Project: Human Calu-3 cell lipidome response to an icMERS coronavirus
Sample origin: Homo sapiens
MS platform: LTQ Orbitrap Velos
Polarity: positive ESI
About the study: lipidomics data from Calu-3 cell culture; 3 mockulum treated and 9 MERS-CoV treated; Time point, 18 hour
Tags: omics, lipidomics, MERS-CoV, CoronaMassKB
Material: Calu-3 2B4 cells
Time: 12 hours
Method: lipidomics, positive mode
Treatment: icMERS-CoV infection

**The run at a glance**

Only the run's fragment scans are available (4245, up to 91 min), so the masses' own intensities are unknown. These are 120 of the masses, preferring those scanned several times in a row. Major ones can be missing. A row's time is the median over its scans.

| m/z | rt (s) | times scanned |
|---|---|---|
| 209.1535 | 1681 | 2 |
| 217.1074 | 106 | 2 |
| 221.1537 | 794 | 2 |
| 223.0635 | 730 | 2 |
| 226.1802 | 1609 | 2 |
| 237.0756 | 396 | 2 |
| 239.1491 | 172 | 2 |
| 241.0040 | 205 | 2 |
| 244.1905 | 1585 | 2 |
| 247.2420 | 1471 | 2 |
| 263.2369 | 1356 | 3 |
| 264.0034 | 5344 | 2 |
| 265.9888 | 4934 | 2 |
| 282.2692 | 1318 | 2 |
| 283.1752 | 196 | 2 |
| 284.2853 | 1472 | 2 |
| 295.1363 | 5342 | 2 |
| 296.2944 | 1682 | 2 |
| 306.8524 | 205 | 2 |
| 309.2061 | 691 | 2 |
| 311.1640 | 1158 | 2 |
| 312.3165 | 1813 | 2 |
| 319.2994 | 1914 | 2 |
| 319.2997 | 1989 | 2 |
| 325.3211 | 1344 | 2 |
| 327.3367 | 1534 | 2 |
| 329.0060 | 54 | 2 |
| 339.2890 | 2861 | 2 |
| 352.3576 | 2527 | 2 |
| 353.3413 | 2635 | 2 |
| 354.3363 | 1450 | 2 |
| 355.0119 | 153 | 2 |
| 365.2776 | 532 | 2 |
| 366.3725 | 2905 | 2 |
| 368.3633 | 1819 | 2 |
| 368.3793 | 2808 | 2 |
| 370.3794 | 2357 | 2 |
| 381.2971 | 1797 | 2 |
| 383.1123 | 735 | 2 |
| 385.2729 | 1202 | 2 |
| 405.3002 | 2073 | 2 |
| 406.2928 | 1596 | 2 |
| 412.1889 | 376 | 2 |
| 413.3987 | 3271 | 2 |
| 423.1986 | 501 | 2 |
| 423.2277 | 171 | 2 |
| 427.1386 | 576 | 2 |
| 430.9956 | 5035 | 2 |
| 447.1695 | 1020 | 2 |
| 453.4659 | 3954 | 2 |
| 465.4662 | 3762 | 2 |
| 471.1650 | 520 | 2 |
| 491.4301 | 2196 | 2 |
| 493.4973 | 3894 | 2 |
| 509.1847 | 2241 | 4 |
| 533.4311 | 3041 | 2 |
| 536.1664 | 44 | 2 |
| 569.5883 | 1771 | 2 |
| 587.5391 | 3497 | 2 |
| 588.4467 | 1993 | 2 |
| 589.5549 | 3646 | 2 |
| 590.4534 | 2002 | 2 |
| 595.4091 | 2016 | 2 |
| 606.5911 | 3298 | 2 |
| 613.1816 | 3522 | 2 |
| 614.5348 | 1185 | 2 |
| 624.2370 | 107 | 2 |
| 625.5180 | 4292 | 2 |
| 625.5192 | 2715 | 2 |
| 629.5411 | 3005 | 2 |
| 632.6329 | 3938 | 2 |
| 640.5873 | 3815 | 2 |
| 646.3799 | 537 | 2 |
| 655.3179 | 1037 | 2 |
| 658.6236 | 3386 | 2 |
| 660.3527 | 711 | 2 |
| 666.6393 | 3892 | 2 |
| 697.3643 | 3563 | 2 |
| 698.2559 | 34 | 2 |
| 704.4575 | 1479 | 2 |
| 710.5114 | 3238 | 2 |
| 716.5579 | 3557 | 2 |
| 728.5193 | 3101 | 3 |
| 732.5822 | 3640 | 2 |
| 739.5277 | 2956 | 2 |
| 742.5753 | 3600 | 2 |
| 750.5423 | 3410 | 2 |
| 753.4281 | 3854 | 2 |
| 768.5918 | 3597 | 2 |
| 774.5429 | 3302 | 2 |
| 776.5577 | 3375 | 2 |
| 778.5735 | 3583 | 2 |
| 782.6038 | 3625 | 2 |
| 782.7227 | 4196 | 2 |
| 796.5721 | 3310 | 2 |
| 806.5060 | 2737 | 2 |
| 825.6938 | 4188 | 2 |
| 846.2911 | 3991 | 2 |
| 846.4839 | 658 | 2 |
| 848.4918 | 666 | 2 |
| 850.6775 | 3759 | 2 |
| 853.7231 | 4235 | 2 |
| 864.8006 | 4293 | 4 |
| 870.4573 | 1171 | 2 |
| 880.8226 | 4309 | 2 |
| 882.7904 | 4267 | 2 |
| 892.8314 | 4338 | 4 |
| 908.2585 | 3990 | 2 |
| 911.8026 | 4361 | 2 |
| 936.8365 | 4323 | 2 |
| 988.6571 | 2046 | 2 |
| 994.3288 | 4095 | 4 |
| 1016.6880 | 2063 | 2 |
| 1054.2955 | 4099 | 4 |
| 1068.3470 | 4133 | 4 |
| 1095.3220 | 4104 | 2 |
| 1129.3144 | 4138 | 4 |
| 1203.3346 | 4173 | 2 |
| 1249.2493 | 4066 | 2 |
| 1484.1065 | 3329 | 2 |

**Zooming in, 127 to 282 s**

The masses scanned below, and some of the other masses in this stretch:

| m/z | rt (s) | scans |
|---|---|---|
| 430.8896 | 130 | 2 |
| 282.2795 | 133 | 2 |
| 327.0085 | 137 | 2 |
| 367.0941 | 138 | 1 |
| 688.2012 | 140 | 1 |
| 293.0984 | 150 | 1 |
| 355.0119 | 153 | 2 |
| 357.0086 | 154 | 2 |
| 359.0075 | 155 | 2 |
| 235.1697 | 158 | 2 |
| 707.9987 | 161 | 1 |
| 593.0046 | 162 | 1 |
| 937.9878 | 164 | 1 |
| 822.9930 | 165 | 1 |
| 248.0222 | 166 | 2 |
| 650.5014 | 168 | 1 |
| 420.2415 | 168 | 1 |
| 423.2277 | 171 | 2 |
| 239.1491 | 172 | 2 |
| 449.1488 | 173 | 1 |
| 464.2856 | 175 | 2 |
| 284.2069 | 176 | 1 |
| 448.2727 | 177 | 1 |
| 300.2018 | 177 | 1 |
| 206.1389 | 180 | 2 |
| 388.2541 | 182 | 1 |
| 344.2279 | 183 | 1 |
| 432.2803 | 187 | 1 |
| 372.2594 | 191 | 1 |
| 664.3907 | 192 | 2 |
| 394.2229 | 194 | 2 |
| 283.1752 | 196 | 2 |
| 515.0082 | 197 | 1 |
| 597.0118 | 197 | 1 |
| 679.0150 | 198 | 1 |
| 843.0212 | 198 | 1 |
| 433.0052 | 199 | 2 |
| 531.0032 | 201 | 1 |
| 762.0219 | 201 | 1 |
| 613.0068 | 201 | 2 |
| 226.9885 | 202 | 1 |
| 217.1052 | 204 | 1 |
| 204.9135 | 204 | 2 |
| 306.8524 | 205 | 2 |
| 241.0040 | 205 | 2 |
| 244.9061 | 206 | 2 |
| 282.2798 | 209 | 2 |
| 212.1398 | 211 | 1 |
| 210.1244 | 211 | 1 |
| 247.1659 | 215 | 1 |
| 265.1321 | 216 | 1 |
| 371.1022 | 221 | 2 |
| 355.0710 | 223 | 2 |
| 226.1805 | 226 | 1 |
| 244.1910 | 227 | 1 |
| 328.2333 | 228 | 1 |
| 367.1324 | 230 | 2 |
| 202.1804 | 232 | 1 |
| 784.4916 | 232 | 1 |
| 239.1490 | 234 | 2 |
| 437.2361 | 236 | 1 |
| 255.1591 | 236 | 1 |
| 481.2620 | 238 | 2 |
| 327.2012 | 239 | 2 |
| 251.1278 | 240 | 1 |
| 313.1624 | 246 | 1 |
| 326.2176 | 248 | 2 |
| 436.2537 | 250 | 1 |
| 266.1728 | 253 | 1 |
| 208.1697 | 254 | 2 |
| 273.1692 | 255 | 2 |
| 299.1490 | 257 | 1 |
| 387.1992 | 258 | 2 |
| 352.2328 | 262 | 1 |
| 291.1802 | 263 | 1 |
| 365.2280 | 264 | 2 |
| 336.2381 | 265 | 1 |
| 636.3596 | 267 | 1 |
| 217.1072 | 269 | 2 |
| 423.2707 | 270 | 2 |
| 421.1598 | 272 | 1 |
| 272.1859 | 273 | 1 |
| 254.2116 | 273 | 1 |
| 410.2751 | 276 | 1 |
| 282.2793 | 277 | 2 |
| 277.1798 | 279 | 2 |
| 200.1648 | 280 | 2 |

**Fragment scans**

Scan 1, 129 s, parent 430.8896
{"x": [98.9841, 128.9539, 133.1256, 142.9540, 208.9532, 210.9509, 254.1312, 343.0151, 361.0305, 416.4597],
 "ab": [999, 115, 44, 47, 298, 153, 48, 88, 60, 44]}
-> Likely inorganic or metal-containing ion. (p = 0.80)

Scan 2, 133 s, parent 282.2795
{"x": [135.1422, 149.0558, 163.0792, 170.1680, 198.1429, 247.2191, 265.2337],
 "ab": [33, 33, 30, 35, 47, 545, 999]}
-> Composition C18H36NO+; not identified further. A better scan would help confirm this. Much of the strong signal is not assigned to this ion.

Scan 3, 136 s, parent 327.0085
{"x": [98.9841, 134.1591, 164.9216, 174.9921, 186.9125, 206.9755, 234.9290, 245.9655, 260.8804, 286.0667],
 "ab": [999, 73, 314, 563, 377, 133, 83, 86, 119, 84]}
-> Tentative composition C9H19Cl3O4P+. (p = 0.57). Class: Organic phosphoric acids and derivatives.
Candidates for C9H18Cl3O4P [M+H]+, with the chance of each:
20% Tris(1-chloro-2-propyl)phosphate, CC(CCl)OP(=O)(OC(C)CCl)OC(C)CCl
80% not listed

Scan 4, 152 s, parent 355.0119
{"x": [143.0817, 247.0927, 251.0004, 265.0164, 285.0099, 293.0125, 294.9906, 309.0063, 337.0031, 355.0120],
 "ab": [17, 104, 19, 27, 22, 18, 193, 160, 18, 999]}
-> Mass differences fit CH2O2 to 309.0063, C2H4O2 to 294.9906. Low-mass fragments fit 143.0817 C6H11N2O2+. No confident formula. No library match.

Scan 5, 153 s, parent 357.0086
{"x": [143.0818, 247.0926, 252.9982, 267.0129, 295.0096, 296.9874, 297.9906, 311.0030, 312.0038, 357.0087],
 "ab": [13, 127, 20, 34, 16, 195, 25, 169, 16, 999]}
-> Mass differences fit CH2O2 to 311.0030, C2H4O2 to 296.9874. Low-mass fragments fit 143.0818 C6H11N2O2+. No confident formula. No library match.

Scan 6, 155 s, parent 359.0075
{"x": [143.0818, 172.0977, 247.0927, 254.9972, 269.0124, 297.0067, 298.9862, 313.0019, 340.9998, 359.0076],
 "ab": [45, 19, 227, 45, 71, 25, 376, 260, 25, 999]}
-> Mass differences fit CH2O2 to 313.0019, C2H4O2 to 298.9862. Low-mass fragments fit 143.0818 C6H11N2O2+. No confident formula. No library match.

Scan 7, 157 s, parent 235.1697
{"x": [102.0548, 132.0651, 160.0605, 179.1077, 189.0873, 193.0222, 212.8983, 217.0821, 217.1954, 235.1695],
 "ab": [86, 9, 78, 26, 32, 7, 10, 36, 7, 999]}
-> Mass differences fit C4H8 to 179.1077. No confident formula. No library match.

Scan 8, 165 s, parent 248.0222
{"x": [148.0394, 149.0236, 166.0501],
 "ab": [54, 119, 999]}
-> Tentative composition C8H10NO6S+. (p = 0.83).
Peak assignments:
m/z 148.0394 C8H6NO2+
m/z 149.0236 C8H5O3+
m/z 166.0501 C8H8NO3+ (H2O3S lost)

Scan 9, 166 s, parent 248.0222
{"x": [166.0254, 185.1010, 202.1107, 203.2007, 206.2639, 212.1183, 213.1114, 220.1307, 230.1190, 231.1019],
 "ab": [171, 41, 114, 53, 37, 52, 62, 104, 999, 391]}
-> Tentative composition C8H10NO6S+. A better scan would help confirm this. Much of the strong signal is not assigned to this ion.

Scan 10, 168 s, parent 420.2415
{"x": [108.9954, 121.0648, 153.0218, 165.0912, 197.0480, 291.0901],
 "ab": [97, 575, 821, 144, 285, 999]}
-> [M+NH4]+ of C20H34O6S; a weak lead is entsufon, CC(C)(C)CC(C)(C)c1ccc(OCCOCCOCCS(=O)(=O)O)cc1 or something close to it. (p = 0.53). Class: Benzene and substituted derivatives.
Candidates for C20H34O6S [M+NH4]+, with the chance of each:
49% entsufon, CC(C)(C)CC(C)(C)c1ccc(OCCOCCOCCS(=O)(=O)O)cc1
51% not listed
Peak assignments:
m/z 108.9954 C2H5O3S+
m/z 121.0648 C8H9O+
m/z 153.0218 C4H9O4S+
m/z 165.0912 C10H13O2+
m/z 197.0480 C6H13O5S+
m/z 291.0901 C12H19O6S+

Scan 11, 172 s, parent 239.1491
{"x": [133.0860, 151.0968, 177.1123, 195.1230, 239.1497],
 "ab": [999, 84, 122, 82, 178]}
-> [M+H]+ of C10H22O6; best candidate, uncertain: pentaethylene glycol, OCCOCCOCCOCCOCCO. (p = 0.68). Class: Organooxygen compounds.
Candidates for C10H22O6 [M+H]+, with the chance of each:
68% pentaethylene glycol, OCCOCCOCCOCCOCCO
32% not listed
Peak assignments:
m/z 133.0860 C6H13O3+
m/z 151.0968 C6H15O4+ (C4H8O2 lost)
m/z 177.1123 C8H17O4+ (C2H6O2 lost)
m/z 195.1230 C8H19O5+ (C2H4O lost)
m/z 239.1497 C10H23O6+ precursor

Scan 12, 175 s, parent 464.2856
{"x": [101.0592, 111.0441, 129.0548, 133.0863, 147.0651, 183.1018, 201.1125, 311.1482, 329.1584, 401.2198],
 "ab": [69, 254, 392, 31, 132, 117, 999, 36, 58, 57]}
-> Ion C22H42NO9+, likely [M+NH4]+ of C22H38O9; structure open. (p = 0.83).
Peak assignments:
m/z 101.0592 C5H9O2+
m/z 111.0441 C6H7O2+
m/z 129.0548 C6H9O3+
m/z 147.0651 C6H11O4+
m/z 183.1018 C10H15O3+
m/z 201.1125 C10H17O4+

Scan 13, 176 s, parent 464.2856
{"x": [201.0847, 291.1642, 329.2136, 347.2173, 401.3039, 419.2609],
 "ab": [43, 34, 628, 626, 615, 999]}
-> Tentative composition C22H42NO9+. A better scan would help confirm this.

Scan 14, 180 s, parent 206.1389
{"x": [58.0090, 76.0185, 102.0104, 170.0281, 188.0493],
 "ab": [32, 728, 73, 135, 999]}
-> Composition C9H20NO4+; not identified further. A better scan would help confirm this. Much of the strong signal is not assigned to this ion.

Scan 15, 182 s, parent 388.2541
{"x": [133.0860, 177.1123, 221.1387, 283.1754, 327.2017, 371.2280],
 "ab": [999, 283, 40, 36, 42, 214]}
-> Best structure, with high confidence: Octaethylene glycol, OCCOCCOCCOCCOCCOCCOCCOCCO (C16H34O9, [M+NH4]+). (p = 0.92). Class: Organooxygen compounds.
Candidates for C16H34O9 [M+NH4]+, with the chance of each:
92% Octaethylene glycol, OCCOCCOCCOCCOCCOCCOCCOCCO
8% not listed
Peak assignments:
m/z 133.0860 C6H13O3+ (piece *CCOCCOCCO)
m/z 177.1123 C8H17O4+ (piece *CCOCCOCCOCCO)
m/z 327.2017 C14H31O8+ (piece *OCCOCCOCCOCCOCCOCCOCCO)
m/z 371.2280 C16H35O9+ (NH3 lost)

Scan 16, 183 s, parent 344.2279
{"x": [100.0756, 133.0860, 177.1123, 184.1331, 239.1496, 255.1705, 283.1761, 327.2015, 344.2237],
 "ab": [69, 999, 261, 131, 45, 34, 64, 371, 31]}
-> Best structure, with high confidence: heptaethylene glycol, OCCOCCOCCOCCOCCOCCOCCO (C14H30O8, [M+NH4]+). (p = 0.99). Class: Organooxygen compounds.
Candidates for C14H30O8 [M+NH4]+, with the chance of each:
99% heptaethylene glycol, OCCOCCOCCOCCOCCOCCOCCO
1% not listed
Peak assignments:
m/z 133.0860 C6H13O3+ (piece *CCOCCOCCO)
m/z 177.1123 C8H17O4+ (piece *CCOCCOCCOCCO)
m/z 184.1331 C10H18NO2+
m/z 239.1496 C10H23O6+ (piece *OCCOCCOCCOCCOCCO)
m/z 283.1761 C12H27O7+ (piece *OCCOCCOCCOCCOCCOCCO)
m/z 327.2015 C14H31O8+ (NH3 lost)

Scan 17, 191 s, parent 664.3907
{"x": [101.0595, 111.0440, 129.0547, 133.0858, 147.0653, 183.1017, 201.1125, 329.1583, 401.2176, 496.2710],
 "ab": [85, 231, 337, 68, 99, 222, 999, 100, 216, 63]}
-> Ion C32H58NO13+, likely [M+NH4]+ of C32H54O13; structure open. (p = 0.70).
Peak assignments:
m/z 101.0595 C5H9O2+
m/z 111.0440 C6H7O2+
m/z 129.0547 C6H9O3+
m/z 133.0858 C6H13O3+
m/z 147.0653 C6H11O4+
m/z 183.1017 C10H15O3+
m/z 201.1125 C10H17O4+
m/z 329.1583 C16H25O7+
m/z 401.2176 C20H33O8+

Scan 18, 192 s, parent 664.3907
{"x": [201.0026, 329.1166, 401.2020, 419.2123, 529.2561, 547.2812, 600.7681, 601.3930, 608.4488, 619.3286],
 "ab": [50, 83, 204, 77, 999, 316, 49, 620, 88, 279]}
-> Tentative composition C32H58NO13+. A better scan would help confirm this.

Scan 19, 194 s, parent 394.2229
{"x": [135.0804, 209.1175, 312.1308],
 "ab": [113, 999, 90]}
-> [M+NH4]+ of C21H28O6, probably Bisphenol A bis(2,3-dihydroxypropyl) ether, CC(C)(c1ccc(OCC(O)CO)cc1)c1ccc(OCC(O)CO)cc1. (p = 0.80).
Candidates for C21H28O6 [M+NH4]+, with the chance of each:
80% Bisphenol A bis(2,3-dihydroxypropyl) ether, CC(C)(c1ccc(OCC(O)CO)cc1)c1ccc(OCC(O)CO)cc1
20% not listed
Peak assignments:
m/z 135.0804 C9H11O+
m/z 209.1175 C12H17O3+ (piece *C(C)(C)c1ccc(OCC(O)CO)cc1)

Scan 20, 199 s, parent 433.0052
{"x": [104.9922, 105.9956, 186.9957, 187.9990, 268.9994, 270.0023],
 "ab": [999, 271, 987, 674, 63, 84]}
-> Probably not a sample metabolite as such: salt cluster ion, C10H15O10Na6+. (p = 0.68)

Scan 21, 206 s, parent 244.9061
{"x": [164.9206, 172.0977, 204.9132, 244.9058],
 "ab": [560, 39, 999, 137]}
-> Likely inorganic or metal-containing ion. (p = 0.65)

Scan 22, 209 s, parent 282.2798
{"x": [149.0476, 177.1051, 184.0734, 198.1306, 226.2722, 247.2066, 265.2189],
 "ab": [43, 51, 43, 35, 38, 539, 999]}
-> Composition C18H36NO+; not identified further. A better scan would help confirm this. Much of the strong signal is not assigned to this ion.

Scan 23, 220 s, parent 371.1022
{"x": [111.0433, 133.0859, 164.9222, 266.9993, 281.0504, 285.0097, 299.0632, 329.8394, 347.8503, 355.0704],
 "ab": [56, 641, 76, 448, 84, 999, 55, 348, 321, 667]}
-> Likely siloxane background ion. (p = 0.95)

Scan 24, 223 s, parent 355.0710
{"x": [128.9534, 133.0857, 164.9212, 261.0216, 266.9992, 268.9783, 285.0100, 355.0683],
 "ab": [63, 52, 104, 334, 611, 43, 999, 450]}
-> Likely siloxane background ion. (p = 0.95)

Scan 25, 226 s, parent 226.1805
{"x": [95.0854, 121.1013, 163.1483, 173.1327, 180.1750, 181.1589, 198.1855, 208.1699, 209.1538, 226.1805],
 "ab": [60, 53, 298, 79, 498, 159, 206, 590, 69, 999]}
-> Composition C13H24NO2+; not identified further. (p = 0.99).
Peak assignments:
m/z 95.0854 C7H11+
m/z 121.1013 C9H13+
m/z 163.1483 C12H19+ (CH5NO2 lost)
m/z 173.1327 C13H17+ (2 H2O + NH3 lost)
m/z 180.1750 C12H22N+ (CH2O2 lost)
m/z 181.1589 C12H21O+ (CH3NO lost)
m/z 198.1855 C12H24NO+ (CO lost)
m/z 208.1699 C13H22NO+ (H2O lost)
m/z 209.1538 C13H21O2+ (NH3 lost)
m/z 226.1805 C13H24NO2+ precursor

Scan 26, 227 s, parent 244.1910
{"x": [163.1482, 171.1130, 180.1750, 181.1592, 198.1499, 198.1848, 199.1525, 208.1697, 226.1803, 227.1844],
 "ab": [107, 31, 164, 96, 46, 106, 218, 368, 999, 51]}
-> Ion C13H26NO3+, likely [M+H]+ of C13H25NO3; structure open. (p = 0.94).
Candidates for C13H25NO3 [M+H]+, with the chance of each:
8% 13-amino-13-oxotridecanoic acid, NC(=O)CCCCCCCCCCCC(=O)O (in silico)
5% N-Undecanoylglycine, CCCCCCCCCCC(=O)NCC(=O)O
4% NCCCC(=O)CCCCCCCCC(=O)O (in silico)
83% not listed
Peak assignments:
m/z 163.1482 C12H19+
m/z 180.1750 C12H22N+ (CH2O2 + H2O lost)
m/z 181.1592 C12H21O+ (CH5NO2 lost)
m/z 198.1499 C11H20NO2+ (C2H6O lost)
m/z 198.1848 C12H24NO+ (CH2O2 lost)
m/z 208.1697 C13H22NO+ (2 H2O lost)
m/z 226.1803 C13H24NO2+ (H2O lost)

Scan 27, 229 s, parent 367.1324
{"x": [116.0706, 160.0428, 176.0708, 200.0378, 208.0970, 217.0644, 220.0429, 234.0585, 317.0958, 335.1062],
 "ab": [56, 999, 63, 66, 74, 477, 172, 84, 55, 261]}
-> [M+H]+ of C17H22N2O5S, probably COC(=O)C(NC(=O)Cc1ccccc1)C1NC(C(=O)O)C(C)(C)S1. (p = 0.72). Class: Carboxylic acids and derivatives.
Candidates for C17H22N2O5S [M+H]+, with the chance of each:
72% COC(=O)C(NC(=O)Cc1ccccc1)C1NC(C(=O)O)C(C)(C)S1
28% not listed
Peak assignments:
m/z 116.0706 C5H10NO2+
m/z 160.0428 C6H10NO2S+ (piece *C1NC(C(=O)O)C(C)(C)S1)
m/z 176.0708 C10H10NO2+
m/z 200.0378 C8H10NO3S+
m/z 208.0970 C11H14NO3+ (piece *C(NC(=O)Cc1ccccc1)C(=O)OC)
m/z 220.0429 C11H10NO2S+
m/z 234.0585 C12H12NO2S+
m/z 317.0958 C16H17N2O3S+
m/z 335.1062 C16H19N2O4S+ (CH4O lost)

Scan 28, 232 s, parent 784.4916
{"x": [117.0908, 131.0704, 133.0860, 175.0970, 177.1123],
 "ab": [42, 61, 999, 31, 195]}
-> [M+NH4]+ of C34H70O18; best candidate, uncertain: HO-PEG17-OH, OCCOCCOCCOCCOCCOCCOCCOCCOCCOCCOCCOCCOCCOCCOCCOCCOCCO. (p = 0.56). Class: Organooxygen compounds.
Candidates for C34H70O18 [M+NH4]+, with the chance of each:
56% HO-PEG17-OH, OCCOCCOCCOCCOCCOCCOCCOCCOCCOCCOCCOCCOCCOCCOCCOCCOCCO
44% not listed
Peak assignments:
m/z 117.0908 C6H13O2+
m/z 131.0704 C6H11O3+
m/z 133.0860 C6H13O3+
m/z 177.1123 C8H17O4+

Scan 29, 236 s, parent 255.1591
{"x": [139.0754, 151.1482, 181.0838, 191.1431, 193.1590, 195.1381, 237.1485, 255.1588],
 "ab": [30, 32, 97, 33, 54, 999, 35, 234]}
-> Composition C14H23O4+; not identified further. (p = 0.98).
Peak assignments:
m/z 193.1590 C13H21O+ (CH2O3 lost)
m/z 195.1381 C12H19O2+ (C2H4O2 lost)
m/z 255.1588 C14H23O4+ precursor

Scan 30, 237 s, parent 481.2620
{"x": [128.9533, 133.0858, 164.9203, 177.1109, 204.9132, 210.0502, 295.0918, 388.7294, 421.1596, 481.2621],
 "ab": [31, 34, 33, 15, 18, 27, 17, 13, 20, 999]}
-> Tentative composition C20H42NaO11+. Another ion of the same compound would help confirm this.

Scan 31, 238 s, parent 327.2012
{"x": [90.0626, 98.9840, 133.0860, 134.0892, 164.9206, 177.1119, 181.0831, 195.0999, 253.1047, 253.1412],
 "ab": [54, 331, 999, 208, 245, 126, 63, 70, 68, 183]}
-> [M+H]+ of C14H30O8, probably heptaethylene glycol, OCCOCCOCCOCCOCCOCCOCCO. (p = 0.79). Class: Organooxygen compounds.
Candidates for C14H30O8 [M+H]+, with the chance of each:
79% heptaethylene glycol, OCCOCCOCCOCCOCCOCCOCCO
21% not listed
Peak assignments:
m/z 133.0860 C6H13O3+ (piece *CCOCCOCCO)
m/z 177.1119 C8H17O4+ (piece *CCOCCOCCOCCO)

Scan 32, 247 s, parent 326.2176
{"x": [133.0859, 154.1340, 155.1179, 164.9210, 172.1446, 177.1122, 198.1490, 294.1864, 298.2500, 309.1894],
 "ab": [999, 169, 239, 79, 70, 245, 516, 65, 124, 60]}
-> Composition C14H32NO7+; not identified further. A better scan would help confirm this. (p = 0.90).
Peak assignments:
m/z 133.0859 C6H13O3+
m/z 177.1122 C8H17O4+
m/z 198.1490 C11H20NO2+

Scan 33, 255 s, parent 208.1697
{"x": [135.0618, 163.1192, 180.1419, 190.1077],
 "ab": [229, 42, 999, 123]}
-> Composition C13H22NO+; not identified further. A better scan would help confirm this. Much of the strong signal is not assigned to this ion.

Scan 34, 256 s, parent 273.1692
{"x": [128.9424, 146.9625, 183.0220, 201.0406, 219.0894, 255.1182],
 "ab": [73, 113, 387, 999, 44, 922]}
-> Tentative composition C14H25O5+. Another ion of the same compound would help confirm this. Much of the strong signal is not assigned to this ion.

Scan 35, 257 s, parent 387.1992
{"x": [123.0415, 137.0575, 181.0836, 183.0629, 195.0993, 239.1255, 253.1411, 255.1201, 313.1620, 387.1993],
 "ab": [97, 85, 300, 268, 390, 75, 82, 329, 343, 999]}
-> Ion C17H32NaO8+, likely [M+Na]+ of C17H32O8; structure open. (p = 0.86).
Peak assignments:
m/z 123.0415 C5H8NaO2+
m/z 137.0575 C6H10NaO2+
m/z 181.0836 C8H14NaO3+
m/z 183.0629 C7H12NaO4+
m/z 195.0993 C9H16NaO3+
m/z 239.1255 C11H20NaO4+
m/z 253.1411 C12H22NaO4+
m/z 255.1201 C11H20NaO5+
m/z 313.1620 C14H26NaO6+ (C3H6O2 lost)
m/z 387.1993 C17H32NaO8+ precursor

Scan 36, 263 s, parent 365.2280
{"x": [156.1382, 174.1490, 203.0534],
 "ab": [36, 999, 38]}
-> Low-mass fragments fit 174.1490 C9H20NO2+. Candidate ion formulas, none certain: C16H33N2O7+, score 0.69. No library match.

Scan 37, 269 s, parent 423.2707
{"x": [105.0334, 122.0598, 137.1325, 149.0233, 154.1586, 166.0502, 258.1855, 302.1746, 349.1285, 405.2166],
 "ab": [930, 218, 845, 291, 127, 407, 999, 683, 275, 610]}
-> Low-mass fragments fit 154.1586 C10H20N+, 137.1325 C10H17+, 122.0598 C7H8NO+. No confident formula. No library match.

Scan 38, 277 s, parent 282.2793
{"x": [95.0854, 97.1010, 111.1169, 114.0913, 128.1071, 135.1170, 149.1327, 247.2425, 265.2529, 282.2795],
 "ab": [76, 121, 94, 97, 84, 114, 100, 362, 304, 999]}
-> Tentatively the lipid FA 18:1 amide (C18H35NO, [M+H]+). (p = 0.61).
Peak assignments:
m/z 95.0854 C7H11+
m/z 97.1010 C7H13+
m/z 111.1169 C8H15+
m/z 114.0913 C6H12NO+
m/z 128.1071 C7H14NO+
m/z 135.1170 C10H15+
m/z 149.1327 C11H17+
m/z 247.2425 C18H31+ (H2O + NH3 lost)
m/z 265.2529 C18H33O+ (NH3 lost)
m/z 282.2795 C18H36NO+ precursor

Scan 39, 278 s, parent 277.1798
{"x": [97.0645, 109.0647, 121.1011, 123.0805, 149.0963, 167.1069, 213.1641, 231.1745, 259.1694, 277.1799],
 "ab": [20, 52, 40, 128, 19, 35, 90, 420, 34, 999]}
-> [M+H]+ of C17H24O3; best candidate, uncertain: 13-Keto-8(14)-Podocarpen-18-oic acid, CC1(C(=O)O)CCCC2(C)C3CCC(=O)C=C3CCC12. (p = 0.59).
Candidates for C17H24O3 [M+H]+, with the chance of each:
59% 13-Keto-8(14)-Podocarpen-18-oic acid, CC1(C(=O)O)CCCC2(C)C3CCC(=O)C=C3CCC12
4% CC1(C(=O)O)CCC2C(CCC3=CC(=O)CCC32C)C1
3% CC(C)=C1CC(C)(C(=O)O)C23CCCC12CC(=O)CC3
34% not listed
Peak assignments:
m/z 97.0645 C6H9O+
m/z 109.0647 C7H9O+
m/z 121.1011 C9H13+
m/z 123.0805 C8H11O+
m/z 149.0963 C10H13O+
m/z 167.1069 C10H15O2+
m/z 213.1641 C16H21+ (CH2O2 + H2O lost)
m/z 231.1745 C16H23O+ (CH2O2 lost)
m/z 259.1694 C17H23O2+ (H2O lost)
m/z 277.1799 C17H25O3+ precursor

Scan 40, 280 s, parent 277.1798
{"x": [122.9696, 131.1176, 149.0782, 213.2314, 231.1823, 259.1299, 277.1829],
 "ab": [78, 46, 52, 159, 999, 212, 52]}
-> Composition C17H25O3+; not identified further. A better scan would help confirm this. Much of the strong signal is not assigned to this ion.

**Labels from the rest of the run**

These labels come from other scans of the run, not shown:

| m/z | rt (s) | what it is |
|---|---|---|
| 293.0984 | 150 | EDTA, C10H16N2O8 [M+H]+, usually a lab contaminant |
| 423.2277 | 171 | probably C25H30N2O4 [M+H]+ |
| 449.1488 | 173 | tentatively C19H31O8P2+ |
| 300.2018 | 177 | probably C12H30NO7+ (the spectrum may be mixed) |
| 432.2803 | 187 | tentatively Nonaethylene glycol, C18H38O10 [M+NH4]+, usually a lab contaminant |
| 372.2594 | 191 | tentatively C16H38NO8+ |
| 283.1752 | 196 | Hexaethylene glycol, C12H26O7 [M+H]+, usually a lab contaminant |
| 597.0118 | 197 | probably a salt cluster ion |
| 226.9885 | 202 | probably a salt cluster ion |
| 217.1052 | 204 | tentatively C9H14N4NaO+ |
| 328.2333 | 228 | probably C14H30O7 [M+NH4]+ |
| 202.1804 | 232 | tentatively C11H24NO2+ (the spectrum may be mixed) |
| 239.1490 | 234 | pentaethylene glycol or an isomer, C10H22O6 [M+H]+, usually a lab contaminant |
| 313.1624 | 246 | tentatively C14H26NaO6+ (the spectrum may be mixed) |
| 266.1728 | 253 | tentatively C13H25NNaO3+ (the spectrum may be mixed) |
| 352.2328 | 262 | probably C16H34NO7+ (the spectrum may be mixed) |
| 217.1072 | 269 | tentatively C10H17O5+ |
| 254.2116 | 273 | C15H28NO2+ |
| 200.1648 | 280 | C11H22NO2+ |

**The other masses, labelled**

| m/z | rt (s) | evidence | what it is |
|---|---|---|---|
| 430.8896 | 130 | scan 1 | probably an inorganic or metal-containing ion |
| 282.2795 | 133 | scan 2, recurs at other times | probably C18H36NO+ (the spectrum may be mixed) (perhaps background, or a peak's tail) |
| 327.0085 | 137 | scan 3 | tentatively C9H19Cl3O4P+ |
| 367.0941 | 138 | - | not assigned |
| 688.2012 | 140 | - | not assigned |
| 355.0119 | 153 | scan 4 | not assigned |
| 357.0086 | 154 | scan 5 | not assigned |
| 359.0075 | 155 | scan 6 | not assigned |
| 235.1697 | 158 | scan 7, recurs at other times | not assigned (perhaps background, or a peak's tail) |
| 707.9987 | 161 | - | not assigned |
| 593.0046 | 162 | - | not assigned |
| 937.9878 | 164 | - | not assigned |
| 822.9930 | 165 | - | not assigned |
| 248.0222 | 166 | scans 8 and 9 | tentatively C8H10NO6S+ |
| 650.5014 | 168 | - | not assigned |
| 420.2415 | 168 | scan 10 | tentatively entsufon or an isomer, C20H34O6S [M+NH4]+, usually a lab contaminant |
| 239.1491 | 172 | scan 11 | tentatively pentaethylene glycol, C10H22O6 [M+H]+, usually a lab contaminant |
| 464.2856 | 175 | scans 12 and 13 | probably C22H38O9 [M+NH4]+ |
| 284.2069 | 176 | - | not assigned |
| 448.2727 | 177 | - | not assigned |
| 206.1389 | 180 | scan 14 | probably C9H20NO4+ (the spectrum may be mixed) |
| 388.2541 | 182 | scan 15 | Octaethylene glycol, C16H34O9 [M+NH4]+, usually a lab contaminant |
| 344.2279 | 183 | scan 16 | heptaethylene glycol, C14H30O8 [M+NH4]+, usually a lab contaminant |
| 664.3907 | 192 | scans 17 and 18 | probably C32H54O13 [M+NH4]+ |
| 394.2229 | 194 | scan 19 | likely Bisphenol A bis(2,3-dihydroxypropyl) ether, C21H28O6 [M+NH4]+, usually a lab contaminant |
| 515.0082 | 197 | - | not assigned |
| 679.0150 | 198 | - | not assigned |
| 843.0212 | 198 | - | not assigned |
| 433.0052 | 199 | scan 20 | probably a salt cluster ion |
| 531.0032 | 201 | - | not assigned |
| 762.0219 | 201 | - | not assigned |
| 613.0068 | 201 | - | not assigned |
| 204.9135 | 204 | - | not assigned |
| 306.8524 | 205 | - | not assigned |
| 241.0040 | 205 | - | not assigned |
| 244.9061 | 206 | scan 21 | probably an inorganic or metal-containing ion |
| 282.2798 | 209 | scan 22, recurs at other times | probably C18H36NO+ (the spectrum may be mixed) (perhaps background, or a peak's tail) |
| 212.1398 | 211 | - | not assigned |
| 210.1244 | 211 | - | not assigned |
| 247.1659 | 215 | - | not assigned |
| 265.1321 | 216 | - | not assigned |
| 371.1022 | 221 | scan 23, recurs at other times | probably a siloxane background ion (perhaps background, or a peak's tail) |
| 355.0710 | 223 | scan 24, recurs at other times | probably a siloxane background ion (perhaps background, or a peak's tail) |
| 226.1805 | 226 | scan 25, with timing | probably [M+H-H2O]+ of the molecule that gives 244.1910 (C13H25NO3) |
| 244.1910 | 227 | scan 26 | probably C13H25NO3 [M+H]+ |
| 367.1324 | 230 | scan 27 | likely COC(=O)C(NC(=O)Cc1ccccc1)C1NC(C(=O)O)C(C)(C)S1, C17H22N2O5S [M+H]+ |
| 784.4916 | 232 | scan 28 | tentatively HO-PEG17-OH, C34H70O18 [M+NH4]+, usually a lab contaminant |
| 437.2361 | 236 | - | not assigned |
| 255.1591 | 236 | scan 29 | C14H23O4+ |
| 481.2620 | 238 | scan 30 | tentatively C20H42NaO11+ |
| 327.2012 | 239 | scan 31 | likely heptaethylene glycol, C14H30O8 [M+H]+, usually a lab contaminant |
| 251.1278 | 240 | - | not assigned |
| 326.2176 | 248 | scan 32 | probably C14H32NO7+ |
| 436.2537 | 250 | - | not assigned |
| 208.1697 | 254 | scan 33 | probably C13H22NO+ (the spectrum may be mixed) |
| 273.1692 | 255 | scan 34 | tentatively C14H25O5+ (the spectrum may be mixed) |
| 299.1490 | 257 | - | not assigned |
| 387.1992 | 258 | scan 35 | probably C17H32O8 [M+Na]+ |
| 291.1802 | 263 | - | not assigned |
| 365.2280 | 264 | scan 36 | not assigned |
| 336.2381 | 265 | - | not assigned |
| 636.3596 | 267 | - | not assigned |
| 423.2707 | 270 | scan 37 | not assigned |
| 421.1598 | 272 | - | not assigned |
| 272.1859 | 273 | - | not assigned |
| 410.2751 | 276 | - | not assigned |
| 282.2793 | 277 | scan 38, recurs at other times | tentatively FA 18:1 amide, C18H35NO [M+H]+, usually a lab contaminant (perhaps background, or a peak's tail) |
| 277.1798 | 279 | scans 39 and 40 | tentatively 13-Keto-8(14)-Podocarpen-18-oic acid, C17H24O3 [M+H]+ |

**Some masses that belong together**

- At 227 s, 2 masses probably come from one molecule, C13H25NO3: 244.1910 [M+H]+ and 226.1805 [M+H-H2O]+.